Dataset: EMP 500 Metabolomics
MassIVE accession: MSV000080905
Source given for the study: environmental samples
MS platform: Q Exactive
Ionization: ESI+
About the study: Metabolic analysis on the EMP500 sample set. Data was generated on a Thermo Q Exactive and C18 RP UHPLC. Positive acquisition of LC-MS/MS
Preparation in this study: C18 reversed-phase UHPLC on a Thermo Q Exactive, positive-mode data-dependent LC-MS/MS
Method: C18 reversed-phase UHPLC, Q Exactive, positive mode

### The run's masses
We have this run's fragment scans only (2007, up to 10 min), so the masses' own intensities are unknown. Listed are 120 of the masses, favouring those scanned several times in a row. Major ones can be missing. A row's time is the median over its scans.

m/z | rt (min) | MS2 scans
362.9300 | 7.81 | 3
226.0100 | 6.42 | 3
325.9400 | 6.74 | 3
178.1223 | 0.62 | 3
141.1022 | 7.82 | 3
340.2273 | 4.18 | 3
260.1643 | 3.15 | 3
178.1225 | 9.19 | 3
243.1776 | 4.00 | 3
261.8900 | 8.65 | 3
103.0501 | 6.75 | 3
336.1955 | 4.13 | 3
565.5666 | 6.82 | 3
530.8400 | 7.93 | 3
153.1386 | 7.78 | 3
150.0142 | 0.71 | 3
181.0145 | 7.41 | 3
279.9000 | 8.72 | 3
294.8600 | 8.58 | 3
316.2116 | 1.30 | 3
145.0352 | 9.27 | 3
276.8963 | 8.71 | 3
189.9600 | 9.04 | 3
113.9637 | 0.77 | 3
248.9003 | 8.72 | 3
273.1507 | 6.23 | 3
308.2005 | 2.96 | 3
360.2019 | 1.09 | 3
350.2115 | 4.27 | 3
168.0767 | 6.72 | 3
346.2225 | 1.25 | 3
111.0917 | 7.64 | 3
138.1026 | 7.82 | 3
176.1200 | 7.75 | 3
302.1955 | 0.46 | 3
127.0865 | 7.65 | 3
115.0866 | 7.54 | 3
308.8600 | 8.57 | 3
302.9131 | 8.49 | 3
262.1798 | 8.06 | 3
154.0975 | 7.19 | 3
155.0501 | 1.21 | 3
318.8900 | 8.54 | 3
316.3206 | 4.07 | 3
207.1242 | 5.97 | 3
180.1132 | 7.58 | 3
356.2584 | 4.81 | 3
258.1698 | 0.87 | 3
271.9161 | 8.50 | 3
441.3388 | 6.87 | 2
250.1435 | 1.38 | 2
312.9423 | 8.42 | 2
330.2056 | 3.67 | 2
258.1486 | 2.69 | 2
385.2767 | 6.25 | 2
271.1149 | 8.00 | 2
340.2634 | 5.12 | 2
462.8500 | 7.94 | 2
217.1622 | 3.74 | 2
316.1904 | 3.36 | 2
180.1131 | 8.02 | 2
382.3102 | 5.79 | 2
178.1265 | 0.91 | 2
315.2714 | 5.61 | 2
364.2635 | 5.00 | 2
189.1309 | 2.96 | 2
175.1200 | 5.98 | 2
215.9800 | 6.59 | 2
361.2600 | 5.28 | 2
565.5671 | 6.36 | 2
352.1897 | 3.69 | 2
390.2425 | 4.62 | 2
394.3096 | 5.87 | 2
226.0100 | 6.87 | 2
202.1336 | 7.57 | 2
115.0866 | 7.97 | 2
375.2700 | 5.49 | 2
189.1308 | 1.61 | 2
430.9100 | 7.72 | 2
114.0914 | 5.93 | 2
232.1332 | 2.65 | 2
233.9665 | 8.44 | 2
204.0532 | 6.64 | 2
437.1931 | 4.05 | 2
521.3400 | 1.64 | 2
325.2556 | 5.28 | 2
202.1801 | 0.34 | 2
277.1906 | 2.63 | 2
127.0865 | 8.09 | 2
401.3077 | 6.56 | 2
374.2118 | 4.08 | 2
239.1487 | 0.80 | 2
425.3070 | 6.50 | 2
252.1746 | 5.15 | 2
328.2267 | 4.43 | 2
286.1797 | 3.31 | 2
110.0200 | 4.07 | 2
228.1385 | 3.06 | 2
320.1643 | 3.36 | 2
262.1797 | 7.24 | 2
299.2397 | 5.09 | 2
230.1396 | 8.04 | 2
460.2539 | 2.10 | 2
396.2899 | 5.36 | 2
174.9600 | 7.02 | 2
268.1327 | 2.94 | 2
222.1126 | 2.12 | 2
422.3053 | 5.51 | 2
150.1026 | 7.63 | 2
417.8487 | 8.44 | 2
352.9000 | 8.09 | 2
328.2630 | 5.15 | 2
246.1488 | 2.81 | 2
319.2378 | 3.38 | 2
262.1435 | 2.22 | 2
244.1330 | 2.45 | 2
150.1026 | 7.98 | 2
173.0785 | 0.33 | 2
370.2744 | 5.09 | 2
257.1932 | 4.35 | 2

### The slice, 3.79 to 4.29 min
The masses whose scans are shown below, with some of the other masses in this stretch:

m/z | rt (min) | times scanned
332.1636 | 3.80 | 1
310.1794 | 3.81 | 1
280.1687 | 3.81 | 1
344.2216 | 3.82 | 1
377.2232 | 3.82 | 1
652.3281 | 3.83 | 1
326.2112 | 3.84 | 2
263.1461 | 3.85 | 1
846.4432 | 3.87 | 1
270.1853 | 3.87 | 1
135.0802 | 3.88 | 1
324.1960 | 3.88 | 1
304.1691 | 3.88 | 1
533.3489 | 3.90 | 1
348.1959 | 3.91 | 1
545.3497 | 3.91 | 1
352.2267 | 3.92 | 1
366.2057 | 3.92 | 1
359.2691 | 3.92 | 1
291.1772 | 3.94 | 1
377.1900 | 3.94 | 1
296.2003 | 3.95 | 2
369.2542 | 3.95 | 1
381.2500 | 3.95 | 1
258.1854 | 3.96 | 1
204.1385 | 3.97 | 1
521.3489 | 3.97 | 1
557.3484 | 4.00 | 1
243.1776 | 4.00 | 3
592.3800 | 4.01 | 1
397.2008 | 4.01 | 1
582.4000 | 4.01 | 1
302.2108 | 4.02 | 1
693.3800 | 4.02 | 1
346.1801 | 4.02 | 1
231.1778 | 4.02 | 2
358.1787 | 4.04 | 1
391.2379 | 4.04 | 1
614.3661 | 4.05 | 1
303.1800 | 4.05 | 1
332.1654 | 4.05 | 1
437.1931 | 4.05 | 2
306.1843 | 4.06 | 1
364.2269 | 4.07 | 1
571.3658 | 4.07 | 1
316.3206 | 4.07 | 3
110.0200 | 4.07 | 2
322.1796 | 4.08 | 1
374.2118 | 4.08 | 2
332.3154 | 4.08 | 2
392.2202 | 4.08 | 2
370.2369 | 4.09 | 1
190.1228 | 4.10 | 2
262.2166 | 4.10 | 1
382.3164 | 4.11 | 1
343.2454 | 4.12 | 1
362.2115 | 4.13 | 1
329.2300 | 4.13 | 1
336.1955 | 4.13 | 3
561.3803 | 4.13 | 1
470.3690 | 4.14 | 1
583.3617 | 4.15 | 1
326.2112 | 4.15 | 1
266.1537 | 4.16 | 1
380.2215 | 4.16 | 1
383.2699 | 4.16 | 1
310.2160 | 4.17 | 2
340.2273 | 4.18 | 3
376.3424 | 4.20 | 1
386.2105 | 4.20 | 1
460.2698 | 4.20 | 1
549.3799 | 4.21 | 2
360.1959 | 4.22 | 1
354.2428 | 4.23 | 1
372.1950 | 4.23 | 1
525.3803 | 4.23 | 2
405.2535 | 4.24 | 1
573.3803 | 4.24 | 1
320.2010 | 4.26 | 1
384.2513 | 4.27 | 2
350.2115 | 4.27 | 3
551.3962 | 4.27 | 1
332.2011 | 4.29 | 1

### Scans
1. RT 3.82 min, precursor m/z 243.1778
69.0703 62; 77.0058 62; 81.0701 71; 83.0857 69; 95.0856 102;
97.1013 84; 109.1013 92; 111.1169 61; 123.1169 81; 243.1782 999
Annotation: Ion C14H27OS+, likely [M+H]+ of C14H26OS; structure open. This scan alone may not settle the call.
Annotated peaks: 69.0703: C5H9+; 77.0058: C2H5OS+; 81.0701: C6H9+; 83.0857: C6H11+; 95.0856: C7H11+; 97.1013: C7H13+; 109.1013: C8H13+; 111.1169: C8H15+; 123.1169: C9H15+; 243.1782: C14H27OS+ (precursor)

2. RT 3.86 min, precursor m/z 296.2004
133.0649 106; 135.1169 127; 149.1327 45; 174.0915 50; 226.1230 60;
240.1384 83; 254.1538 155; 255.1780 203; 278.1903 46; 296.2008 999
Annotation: Precursor loses H2O to 278.1903, C3H6 to 254.1538, C4H8 to 240.1384. Low-mass fragments fit 149.1327 C11H17+, 135.1169 C10H15+.

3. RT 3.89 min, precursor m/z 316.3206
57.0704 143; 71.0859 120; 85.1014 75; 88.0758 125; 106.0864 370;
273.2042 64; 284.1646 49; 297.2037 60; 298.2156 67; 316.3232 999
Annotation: Low-mass fragments fit 106.0864 C4H12NO2+, 88.0758 C4H10NO+, 85.1014 C6H13+, 71.0859 C5H11+, 57.0704 C4H9+. Tentative formulas, best first: C19H42NO2+, score 0.36.

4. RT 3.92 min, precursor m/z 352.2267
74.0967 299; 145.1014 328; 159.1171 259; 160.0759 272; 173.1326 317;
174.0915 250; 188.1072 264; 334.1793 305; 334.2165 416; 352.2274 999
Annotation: The ion is C23H30NO2+.
Annotated peaks: 74.0967: C4H12N+; 145.1014: C11H13+; 159.1171: C12H15+; 160.0759: C10H10NO+; 173.1326: C13H17+; 174.0915: C11H12NO+; 188.1072: C12H14NO+; 334.2165: C23H28NO+; 352.2274: C23H30NO2+ (precursor)

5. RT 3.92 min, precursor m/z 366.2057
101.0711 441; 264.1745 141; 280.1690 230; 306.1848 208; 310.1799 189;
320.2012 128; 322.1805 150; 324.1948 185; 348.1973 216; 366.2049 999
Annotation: Best ion formula, uncertain: C23H28NO3+. This ion alone may not settle the call.
Annotated peaks: 264.1745: C19H22N+; 280.1690: C19H22NO+; 306.1848: C21H24NO+; 310.1799: C20H24NO2+; 320.2012: C22H26NO+; 322.1805: C21H24NO2+; 324.1948: C21H26NO2+; 348.1973: C23H26NO2+; 366.2049: C23H28NO3+ (precursor)

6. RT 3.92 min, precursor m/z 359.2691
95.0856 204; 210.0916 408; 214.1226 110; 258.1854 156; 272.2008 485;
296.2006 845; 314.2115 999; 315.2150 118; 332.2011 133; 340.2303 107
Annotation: Best ion formula, uncertain: C22H35N2O2+.
Annotated peaks: 95.0856: C7H11+; 214.1226: C14H16NO+; 258.1854: C17H24NO+; 272.2008: C18H26NO+; 296.2006: C20H26NO+; 314.2115: C20H28NO2+

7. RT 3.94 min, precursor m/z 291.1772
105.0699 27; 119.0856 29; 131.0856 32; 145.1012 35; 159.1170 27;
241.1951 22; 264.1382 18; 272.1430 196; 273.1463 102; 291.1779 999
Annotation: Low-mass fragments fit 159.1170 C12H15+, 145.1012 C11H13+, 131.0856 C10H11+, 119.0856 C9H11+, 105.0699 C8H9+.

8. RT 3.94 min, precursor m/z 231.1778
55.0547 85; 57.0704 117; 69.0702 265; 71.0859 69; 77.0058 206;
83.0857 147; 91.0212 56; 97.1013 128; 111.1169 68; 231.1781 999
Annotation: Ion C13H27OS+, likely [M+H]+ of C13H26OS; structure open.
Structure candidates for C13H26OS [M+H]+, most likely first: 1-sulfinyltridecane, CCCCCCCCCCCCC=S=O 0.11; not listed 0.89
Annotated peaks: 55.0547: C4H7+; 57.0704: C4H9+; 69.0702: C5H9+; 71.0859: C5H11+; 77.0058: C2H5OS+; 83.0857: C6H11+; 91.0212: C3H7OS+; 97.1013: C7H13+; 111.1169: C8H15+; 231.1781: C13H27OS+ (precursor)

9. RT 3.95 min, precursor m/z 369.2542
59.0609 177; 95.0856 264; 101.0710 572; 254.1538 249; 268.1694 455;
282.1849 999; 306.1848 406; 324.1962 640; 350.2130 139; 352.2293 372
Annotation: Best ion formula, uncertain: C23H33N2O2+. This ion alone may not settle the call.
Annotated peaks: 59.0609: C2H7N2+; 95.0856: C7H11+; 101.0710: C4H9N2O+; 254.1538: C17H20NO+; 268.1694: C18H22NO+; 282.1849: C19H24NO+; 306.1848: C21H24NO+; 324.1962: C21H26NO2+

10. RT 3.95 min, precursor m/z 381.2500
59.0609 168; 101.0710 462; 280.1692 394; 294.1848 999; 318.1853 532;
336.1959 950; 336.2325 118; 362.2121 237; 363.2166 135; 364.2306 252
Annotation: Best ion formula, uncertain: C22H34N2NaO2+. This ion alone may not settle the call.

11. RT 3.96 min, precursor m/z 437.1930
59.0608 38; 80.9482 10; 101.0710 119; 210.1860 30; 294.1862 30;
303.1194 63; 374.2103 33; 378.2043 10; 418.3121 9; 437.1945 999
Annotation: The ion is C24H30NaO6+. This scan alone may not settle the call.

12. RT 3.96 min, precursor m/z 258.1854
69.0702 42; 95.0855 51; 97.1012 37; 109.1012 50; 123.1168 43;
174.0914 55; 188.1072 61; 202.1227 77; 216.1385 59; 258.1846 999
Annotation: The ion is C17H24NO+.
Annotated peaks: 69.0702: C5H9+; 95.0855: C7H11+; 97.1012: C7H13+; 109.1012: C8H13+; 123.1168: C9H15+; 174.0914: C11H12NO+; 188.1072: C12H14NO+; 202.1227: C13H16NO+; 216.1385: C14H18NO+; 258.1846: C17H24NO+ (precursor)

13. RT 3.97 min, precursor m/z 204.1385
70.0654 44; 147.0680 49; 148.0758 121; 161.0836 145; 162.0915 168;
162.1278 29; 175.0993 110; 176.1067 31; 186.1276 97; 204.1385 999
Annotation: The ion is C13H18NO+.
Annotated peaks: 70.0654: C4H8N+; 147.0680: C9H9NO+•; 148.0758: C9H10NO+; 161.0836: C10H11NO+•; 162.0915: C10H12NO+; 162.1278: C11H16N+; 175.0993: C11H13NO+•; 176.1067: C11H14NO+; 186.1276: C13H16N+; 204.1385: C13H18NO+ (precursor)

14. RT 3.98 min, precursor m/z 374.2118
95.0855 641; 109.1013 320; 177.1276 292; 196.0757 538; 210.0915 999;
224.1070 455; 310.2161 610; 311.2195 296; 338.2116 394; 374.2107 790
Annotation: Tentative formulas, best first: C25H28NO2+, score 0.85. If right, neutral C25H27NO2, [M+H]+. If C25H28NO2+: assigned ions: 224.1070 C15H14NO+, 210.0915 C14H12NO+, 196.0757 C13H10NO+, 177.1276 C12H17O+, 109.1013 C8H13+, 95.0855 C7H11+.

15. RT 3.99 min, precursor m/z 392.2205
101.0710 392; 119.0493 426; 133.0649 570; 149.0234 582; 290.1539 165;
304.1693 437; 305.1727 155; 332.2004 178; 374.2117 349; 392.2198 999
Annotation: Precursor loses C2H4O2 to 332.2004. Low-mass fragments fit 101.0710 C4H9N2O+. Tentative formulas, best first: C17H34N3O5S+, score 0.10.

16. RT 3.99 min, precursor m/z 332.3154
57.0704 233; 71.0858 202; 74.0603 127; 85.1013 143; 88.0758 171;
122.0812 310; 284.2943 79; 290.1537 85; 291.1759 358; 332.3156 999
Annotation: Best ion formula, uncertain: C19H42NO3+. This scan alone may not settle the call.
Annotated peaks: 57.0704: C4H9+; 71.0858: C5H11+; 74.0603: C3H8NO+; 85.1013: C6H13+; 88.0758: C4H10NO+; 122.0812: C4H12NO3+; 284.2943: C18H38NO+; 332.3156: C19H42NO3+ (precursor)

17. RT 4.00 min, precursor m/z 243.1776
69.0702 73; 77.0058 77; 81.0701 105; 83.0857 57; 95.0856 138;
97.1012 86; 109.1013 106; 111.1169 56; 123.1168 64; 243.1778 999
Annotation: Best ion formula, uncertain: C14H27OS+. This scan alone may not settle the call.
Annotated peaks: 69.0702: C5H9+; 77.0058: C2H5OS+; 81.0701: C6H9+; 83.0857: C6H11+; 95.0856: C7H11+; 97.1012: C7H13+; 109.1013: C8H13+; 111.1169: C8H15+; 123.1168: C9H15+; 243.1778: C14H27OS+ (precursor)

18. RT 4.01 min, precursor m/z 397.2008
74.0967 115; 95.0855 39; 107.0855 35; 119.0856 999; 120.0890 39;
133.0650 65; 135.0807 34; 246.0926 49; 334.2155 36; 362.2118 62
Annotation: The ion is C24H29O5+.
Structure candidates for C24H30O6 [M+H-H2O]+, most likely first: Dimethyldibenzylidene sorbitol, Cc1ccc(C2OC3COC(c4ccc(C)c(C)c4)OC3C(C(O)CO)O2)cc1C 0.21; Cc1ccc(C)c(C2OC3COC(c4cc(C)ccc4C)OC3C(C(O)CO)O2)c1 0.07; not listed 0.72
Annotated peaks: 119.0856: C9H11+; 133.0650: C9H9O+

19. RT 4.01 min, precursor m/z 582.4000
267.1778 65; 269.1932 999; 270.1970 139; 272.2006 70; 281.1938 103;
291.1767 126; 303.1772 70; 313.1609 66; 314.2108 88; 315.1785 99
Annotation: Best ion formula, uncertain: C32H56NO8+. This ion alone may not settle the call. Much of the strong signal is not assigned to this ion.

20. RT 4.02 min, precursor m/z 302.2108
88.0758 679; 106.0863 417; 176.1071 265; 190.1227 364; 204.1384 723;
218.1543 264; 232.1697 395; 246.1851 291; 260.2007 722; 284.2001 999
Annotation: Best ion formula, uncertain: C19H28NO2+.
Annotated peaks: 88.0758: C4H10NO+; 106.0863: C4H12NO2+; 176.1071: C11H14NO+; 190.1227: C12H16NO+; 204.1384: C13H18NO+; 218.1543: C14H20NO+; 232.1697: C15H22NO+; 246.1851: C16H24NO+; 260.2007: C17H26NO+; 284.2001: C19H26NO+

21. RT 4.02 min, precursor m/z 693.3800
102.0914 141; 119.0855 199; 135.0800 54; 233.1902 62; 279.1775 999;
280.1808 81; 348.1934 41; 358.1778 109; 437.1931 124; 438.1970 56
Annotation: Low-mass fragments fit 119.0855 C9H11+, 102.0914 C5H12NO+.

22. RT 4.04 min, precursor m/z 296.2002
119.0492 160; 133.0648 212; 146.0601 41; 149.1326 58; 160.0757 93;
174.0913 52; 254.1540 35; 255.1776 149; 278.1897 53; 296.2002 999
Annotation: Precursor loses H2O to 278.1897, C3H6 to 254.1540. Low-mass fragments fit 149.1326 C11H17+.

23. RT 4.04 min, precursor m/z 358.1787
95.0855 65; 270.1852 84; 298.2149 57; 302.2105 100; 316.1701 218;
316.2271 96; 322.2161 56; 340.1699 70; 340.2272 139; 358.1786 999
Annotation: Best ion formula, uncertain: C22H25NNaO2+. This ion alone may not settle the call.

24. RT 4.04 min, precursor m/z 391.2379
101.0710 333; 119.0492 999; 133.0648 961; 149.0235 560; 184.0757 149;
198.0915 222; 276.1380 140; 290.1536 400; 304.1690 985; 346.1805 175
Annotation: Precursor loses C2H7N to 346.1805. Tentative formulas, best first: C25H31N2O2+, score 0.53; C17H35N4O4S+, score 0.47. If right, neutral C25H30N2O2, [M+H]+. If C25H31N2O2+: fragment formulas: 346.1805 C23H24NO2+, 304.1690 C21H22NO+, 290.1536 C20H20NO+, 276.1380 C19H18NO+, 198.0915 C13H12NO+, 184.0757 C12H10NO+, 133.0648 C9H9O+, 119.0492 C8H7O+, 101.0710 C4H9N2O+.

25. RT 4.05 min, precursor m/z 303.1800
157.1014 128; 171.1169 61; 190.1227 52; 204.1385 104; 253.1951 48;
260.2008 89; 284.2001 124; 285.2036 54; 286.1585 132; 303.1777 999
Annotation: Not annotated.

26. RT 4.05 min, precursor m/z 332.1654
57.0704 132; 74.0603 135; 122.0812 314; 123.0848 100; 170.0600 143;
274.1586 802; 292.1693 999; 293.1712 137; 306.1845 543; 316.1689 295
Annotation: Low-mass fragments fit 122.0812 C4H12NO3+, 74.0603 C3H8NO+, 57.0704 C4H9+.

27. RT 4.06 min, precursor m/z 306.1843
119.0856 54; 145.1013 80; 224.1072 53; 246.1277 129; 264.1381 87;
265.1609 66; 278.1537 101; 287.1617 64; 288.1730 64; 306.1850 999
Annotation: Precursor loses H2O to 288.1730, C2H4 to 278.1537, C3H6 to 264.1381. Tentative formulas, best first: C21H24NO+, score 0.77; C13H28N3O3S+, score 0.09. If C21H24NO+: assigned ions: 278.1537 C19H20NO+, 264.1381 C18H18NO+, 246.1277 C18H16N+, 224.1072 C15H14NO+, 145.1013 C11H13+, 119.0856 C9H11+.

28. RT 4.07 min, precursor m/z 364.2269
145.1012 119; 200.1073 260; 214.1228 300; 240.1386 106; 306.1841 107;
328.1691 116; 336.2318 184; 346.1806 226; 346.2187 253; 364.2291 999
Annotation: Best ion formula, uncertain: C24H30NO2+.
Structure candidates for C24H29NO2 [M+H]+, most likely first: CC12C=C(C#N)C(=O)C3(CCCC3)C1=CCC1C2CCC2(C)C(=O)CCC12 0.06; [C-]#[N+]C1=CC2(C)C(=CCC3C2CCC2(C)C(=O)CCC32)C2(CCCC2)C1=O 0.05; not listed 0.89
Annotated peaks: 145.1012: C11H13+; 200.1073: C13H14NO+; 214.1228: C14H16NO+; 240.1386: C16H18NO+; 306.1841: C21H24NO+; 336.2318: C23H30NO+; 364.2291: C24H30NO2+ (precursor)

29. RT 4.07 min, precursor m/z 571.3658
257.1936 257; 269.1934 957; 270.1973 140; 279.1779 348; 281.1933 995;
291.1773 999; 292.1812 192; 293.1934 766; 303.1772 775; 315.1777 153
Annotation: Not annotated.

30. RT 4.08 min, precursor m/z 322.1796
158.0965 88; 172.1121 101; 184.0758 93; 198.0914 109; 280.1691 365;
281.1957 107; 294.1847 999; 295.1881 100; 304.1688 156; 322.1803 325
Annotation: Best ion formula, uncertain: C21H24NO2+.
Annotated peaks: 158.0965: C11H12N+; 172.1121: C12H14N+; 184.0758: C12H10NO+; 198.0914: C13H12NO+; 280.1691: C19H22NO+; 294.1847: C20H24NO+; 304.1688: C21H22NO+; 322.1803: C21H24NO2+ (precursor)

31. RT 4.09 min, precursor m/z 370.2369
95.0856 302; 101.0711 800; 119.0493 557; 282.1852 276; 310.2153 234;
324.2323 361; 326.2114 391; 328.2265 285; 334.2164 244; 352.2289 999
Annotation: Best ion formula, uncertain: C23H32NO3+.
Annotated peaks: 95.0856: C7H11+; 119.0493: C8H7O+; 282.1852: C19H24NO+; 324.2323: C22H30NO+; 326.2114: C21H28NO2+; 328.2265: C21H30NO2+; 334.2164: C23H28NO+; 352.2289: C23H30NO2+

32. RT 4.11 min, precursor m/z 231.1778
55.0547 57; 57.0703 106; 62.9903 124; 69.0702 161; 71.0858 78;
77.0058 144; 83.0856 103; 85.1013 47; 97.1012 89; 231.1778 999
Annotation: Ion C13H27OS+, likely [M+H]+ of C13H26OS; structure open.
Structure candidates for C13H26OS [M+H]+, most likely first: 1-sulfinyltridecane, CCCCCCCCCCCCC=S=O 0.11; not listed 0.89
Annotated peaks: 55.0547: C4H7+; 57.0703: C4H9+; 62.9903: CH3OS+; 69.0702: C5H9+; 71.0858: C5H11+; 77.0058: C2H5OS+; 83.0856: C6H11+; 85.1013: C6H13+; 97.1012: C7H13+; 231.1778: C13H27OS+ (precursor)

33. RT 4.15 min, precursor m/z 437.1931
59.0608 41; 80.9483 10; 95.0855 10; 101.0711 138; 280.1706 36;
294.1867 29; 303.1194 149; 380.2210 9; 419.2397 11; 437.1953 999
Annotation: Best ion formula, uncertain: C24H30NaO6+. This scan alone may not settle the call.

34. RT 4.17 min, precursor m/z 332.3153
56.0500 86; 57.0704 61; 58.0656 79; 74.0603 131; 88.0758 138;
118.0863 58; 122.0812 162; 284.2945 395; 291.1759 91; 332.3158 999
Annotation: Best ion formula, uncertain: C19H42NO3+.
Structure candidates for C19H42NO3 [M]+, most likely first: CCCCCCCCCCCCCCC[N+](O)(CCO)CCO (in silico) 0.14; not listed 0.86
Annotated peaks: 56.0500: C3H6N+; 57.0704: C4H9+; 58.0656: C3H8N+; 74.0603: C3H8NO+; 88.0758: C4H10NO+; 118.0863: C5H12NO2+; 122.0812: C4H12NO3+; 284.2945: C18H38NO+; 332.3158: C19H42NO3+ (precursor)

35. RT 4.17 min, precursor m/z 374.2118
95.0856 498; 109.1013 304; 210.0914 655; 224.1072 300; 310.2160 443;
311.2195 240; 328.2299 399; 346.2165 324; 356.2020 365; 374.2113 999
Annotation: Precursor loses H2O to 356.2020, CO to 346.2165. Tentative formulas, best first: C25H28NO2+, score 0.87. If right, neutral C25H27NO2, [M+H]+. If C25H28NO2+: peaks explained: 356.2020 C25H26NO+, 346.2165 C24H28NO+, 224.1072 C15H14NO+, 210.0914 C14H12NO+, 109.1013 C8H13+, 95.0856 C7H11+.

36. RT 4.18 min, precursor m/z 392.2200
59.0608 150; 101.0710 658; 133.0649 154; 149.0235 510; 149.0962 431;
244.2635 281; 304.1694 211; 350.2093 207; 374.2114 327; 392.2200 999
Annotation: Best ion formula, uncertain: C20H35KNO4+. This ion alone may not settle the call.

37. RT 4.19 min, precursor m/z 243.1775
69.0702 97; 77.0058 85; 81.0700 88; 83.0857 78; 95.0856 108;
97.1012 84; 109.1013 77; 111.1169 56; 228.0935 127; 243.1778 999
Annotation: Ion C14H27OS+, likely [M+H]+ of C14H26OS; structure open. This scan alone may not settle the call.
Annotated peaks: 69.0702: C5H9+; 77.0058: C2H5OS+; 81.0700: C6H9+; 83.0857: C6H11+; 95.0856: C7H11+; 97.1012: C7H13+; 109.1013: C8H13+; 111.1169: C8H15+; 243.1778: C14H27OS+ (precursor)

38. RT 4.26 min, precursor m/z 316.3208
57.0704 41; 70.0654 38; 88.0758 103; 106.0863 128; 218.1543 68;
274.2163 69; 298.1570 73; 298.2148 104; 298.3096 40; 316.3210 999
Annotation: Ion C19H42NO2+, likely [M+H]+ of C19H41NO2; structure open.

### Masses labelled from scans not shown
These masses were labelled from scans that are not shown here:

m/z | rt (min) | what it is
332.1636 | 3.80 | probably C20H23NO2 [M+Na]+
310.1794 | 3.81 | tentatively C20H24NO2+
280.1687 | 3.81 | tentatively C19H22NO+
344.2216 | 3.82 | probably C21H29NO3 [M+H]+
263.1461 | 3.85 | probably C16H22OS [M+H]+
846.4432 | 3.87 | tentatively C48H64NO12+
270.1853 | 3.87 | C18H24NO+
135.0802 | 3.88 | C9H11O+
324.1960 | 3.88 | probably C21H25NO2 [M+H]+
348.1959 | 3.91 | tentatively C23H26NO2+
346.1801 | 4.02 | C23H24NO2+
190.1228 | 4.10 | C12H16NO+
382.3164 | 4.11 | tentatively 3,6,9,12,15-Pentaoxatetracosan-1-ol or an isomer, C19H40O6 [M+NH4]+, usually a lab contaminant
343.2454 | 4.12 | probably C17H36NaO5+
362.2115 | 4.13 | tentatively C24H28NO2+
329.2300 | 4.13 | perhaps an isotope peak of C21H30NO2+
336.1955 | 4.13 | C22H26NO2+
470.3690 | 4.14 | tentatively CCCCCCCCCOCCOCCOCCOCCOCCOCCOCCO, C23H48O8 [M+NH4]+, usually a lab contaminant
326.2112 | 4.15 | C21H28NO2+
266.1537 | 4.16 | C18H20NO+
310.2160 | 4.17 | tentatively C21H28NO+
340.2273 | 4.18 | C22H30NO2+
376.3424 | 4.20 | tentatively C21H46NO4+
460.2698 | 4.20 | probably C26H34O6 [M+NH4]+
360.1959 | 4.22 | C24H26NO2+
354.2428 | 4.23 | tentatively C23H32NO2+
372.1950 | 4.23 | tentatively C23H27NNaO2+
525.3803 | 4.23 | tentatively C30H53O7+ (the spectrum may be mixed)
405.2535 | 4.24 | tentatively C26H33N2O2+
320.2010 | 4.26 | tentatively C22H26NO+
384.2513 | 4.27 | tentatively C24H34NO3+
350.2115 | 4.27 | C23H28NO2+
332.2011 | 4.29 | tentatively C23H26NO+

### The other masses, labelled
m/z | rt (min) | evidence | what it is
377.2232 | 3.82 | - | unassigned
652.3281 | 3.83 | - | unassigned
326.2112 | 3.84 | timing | probably [M+H-H2O]+ of the molecule that gives 344.2216 (C21H29NO3)
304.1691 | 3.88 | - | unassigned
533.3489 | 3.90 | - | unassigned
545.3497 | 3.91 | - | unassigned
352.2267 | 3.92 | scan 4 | C23H30NO2+
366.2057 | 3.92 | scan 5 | tentatively C23H28NO3+
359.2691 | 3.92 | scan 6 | tentatively C22H35N2O2+
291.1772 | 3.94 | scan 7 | unassigned
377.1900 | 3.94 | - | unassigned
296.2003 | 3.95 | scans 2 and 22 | unassigned
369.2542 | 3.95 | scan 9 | tentatively C23H33N2O2+
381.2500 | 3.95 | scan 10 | tentatively C22H34N2NaO2+
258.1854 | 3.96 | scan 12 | C17H24NO+
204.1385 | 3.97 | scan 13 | C13H18NO+
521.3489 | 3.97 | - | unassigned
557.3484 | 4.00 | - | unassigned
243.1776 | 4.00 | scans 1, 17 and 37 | probably C14H26OS [M+H]+
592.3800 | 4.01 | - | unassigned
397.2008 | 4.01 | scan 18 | C24H29O5+
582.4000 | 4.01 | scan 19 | tentatively C32H56NO8+ (the spectrum may be mixed)
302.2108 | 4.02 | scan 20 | tentatively C19H28NO2+
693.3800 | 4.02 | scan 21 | unassigned
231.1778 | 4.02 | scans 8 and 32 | probably C13H26OS [M+H]+
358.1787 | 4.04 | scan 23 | tentatively C22H25NNaO2+
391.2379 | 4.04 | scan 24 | unassigned
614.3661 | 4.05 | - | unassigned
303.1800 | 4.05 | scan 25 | unassigned
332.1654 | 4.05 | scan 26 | unassigned
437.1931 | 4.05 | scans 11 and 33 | probably C24H30NaO6+
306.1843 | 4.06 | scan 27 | unassigned
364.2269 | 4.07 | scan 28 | tentatively C24H30NO2+
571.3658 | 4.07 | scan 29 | unassigned
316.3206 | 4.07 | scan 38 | probably C19H41NO2 [M+H]+
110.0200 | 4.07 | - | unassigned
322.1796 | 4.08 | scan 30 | tentatively C21H24NO2+
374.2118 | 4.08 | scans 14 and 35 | unassigned
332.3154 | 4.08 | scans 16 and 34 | tentatively C19H42NO3+
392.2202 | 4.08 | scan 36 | tentatively C20H35KNO4+
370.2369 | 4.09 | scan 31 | tentatively C23H32NO3+
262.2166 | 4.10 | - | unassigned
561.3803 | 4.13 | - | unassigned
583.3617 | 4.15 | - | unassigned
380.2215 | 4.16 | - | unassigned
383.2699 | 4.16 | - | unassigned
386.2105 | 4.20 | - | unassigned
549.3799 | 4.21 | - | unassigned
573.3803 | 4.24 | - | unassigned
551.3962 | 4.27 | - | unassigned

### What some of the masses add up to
- At 3.82 min, 2 masses probably come from one molecule, C21H29NO3: 344.2216 [M+H]+ and 326.2112 [M+H-H2O]+.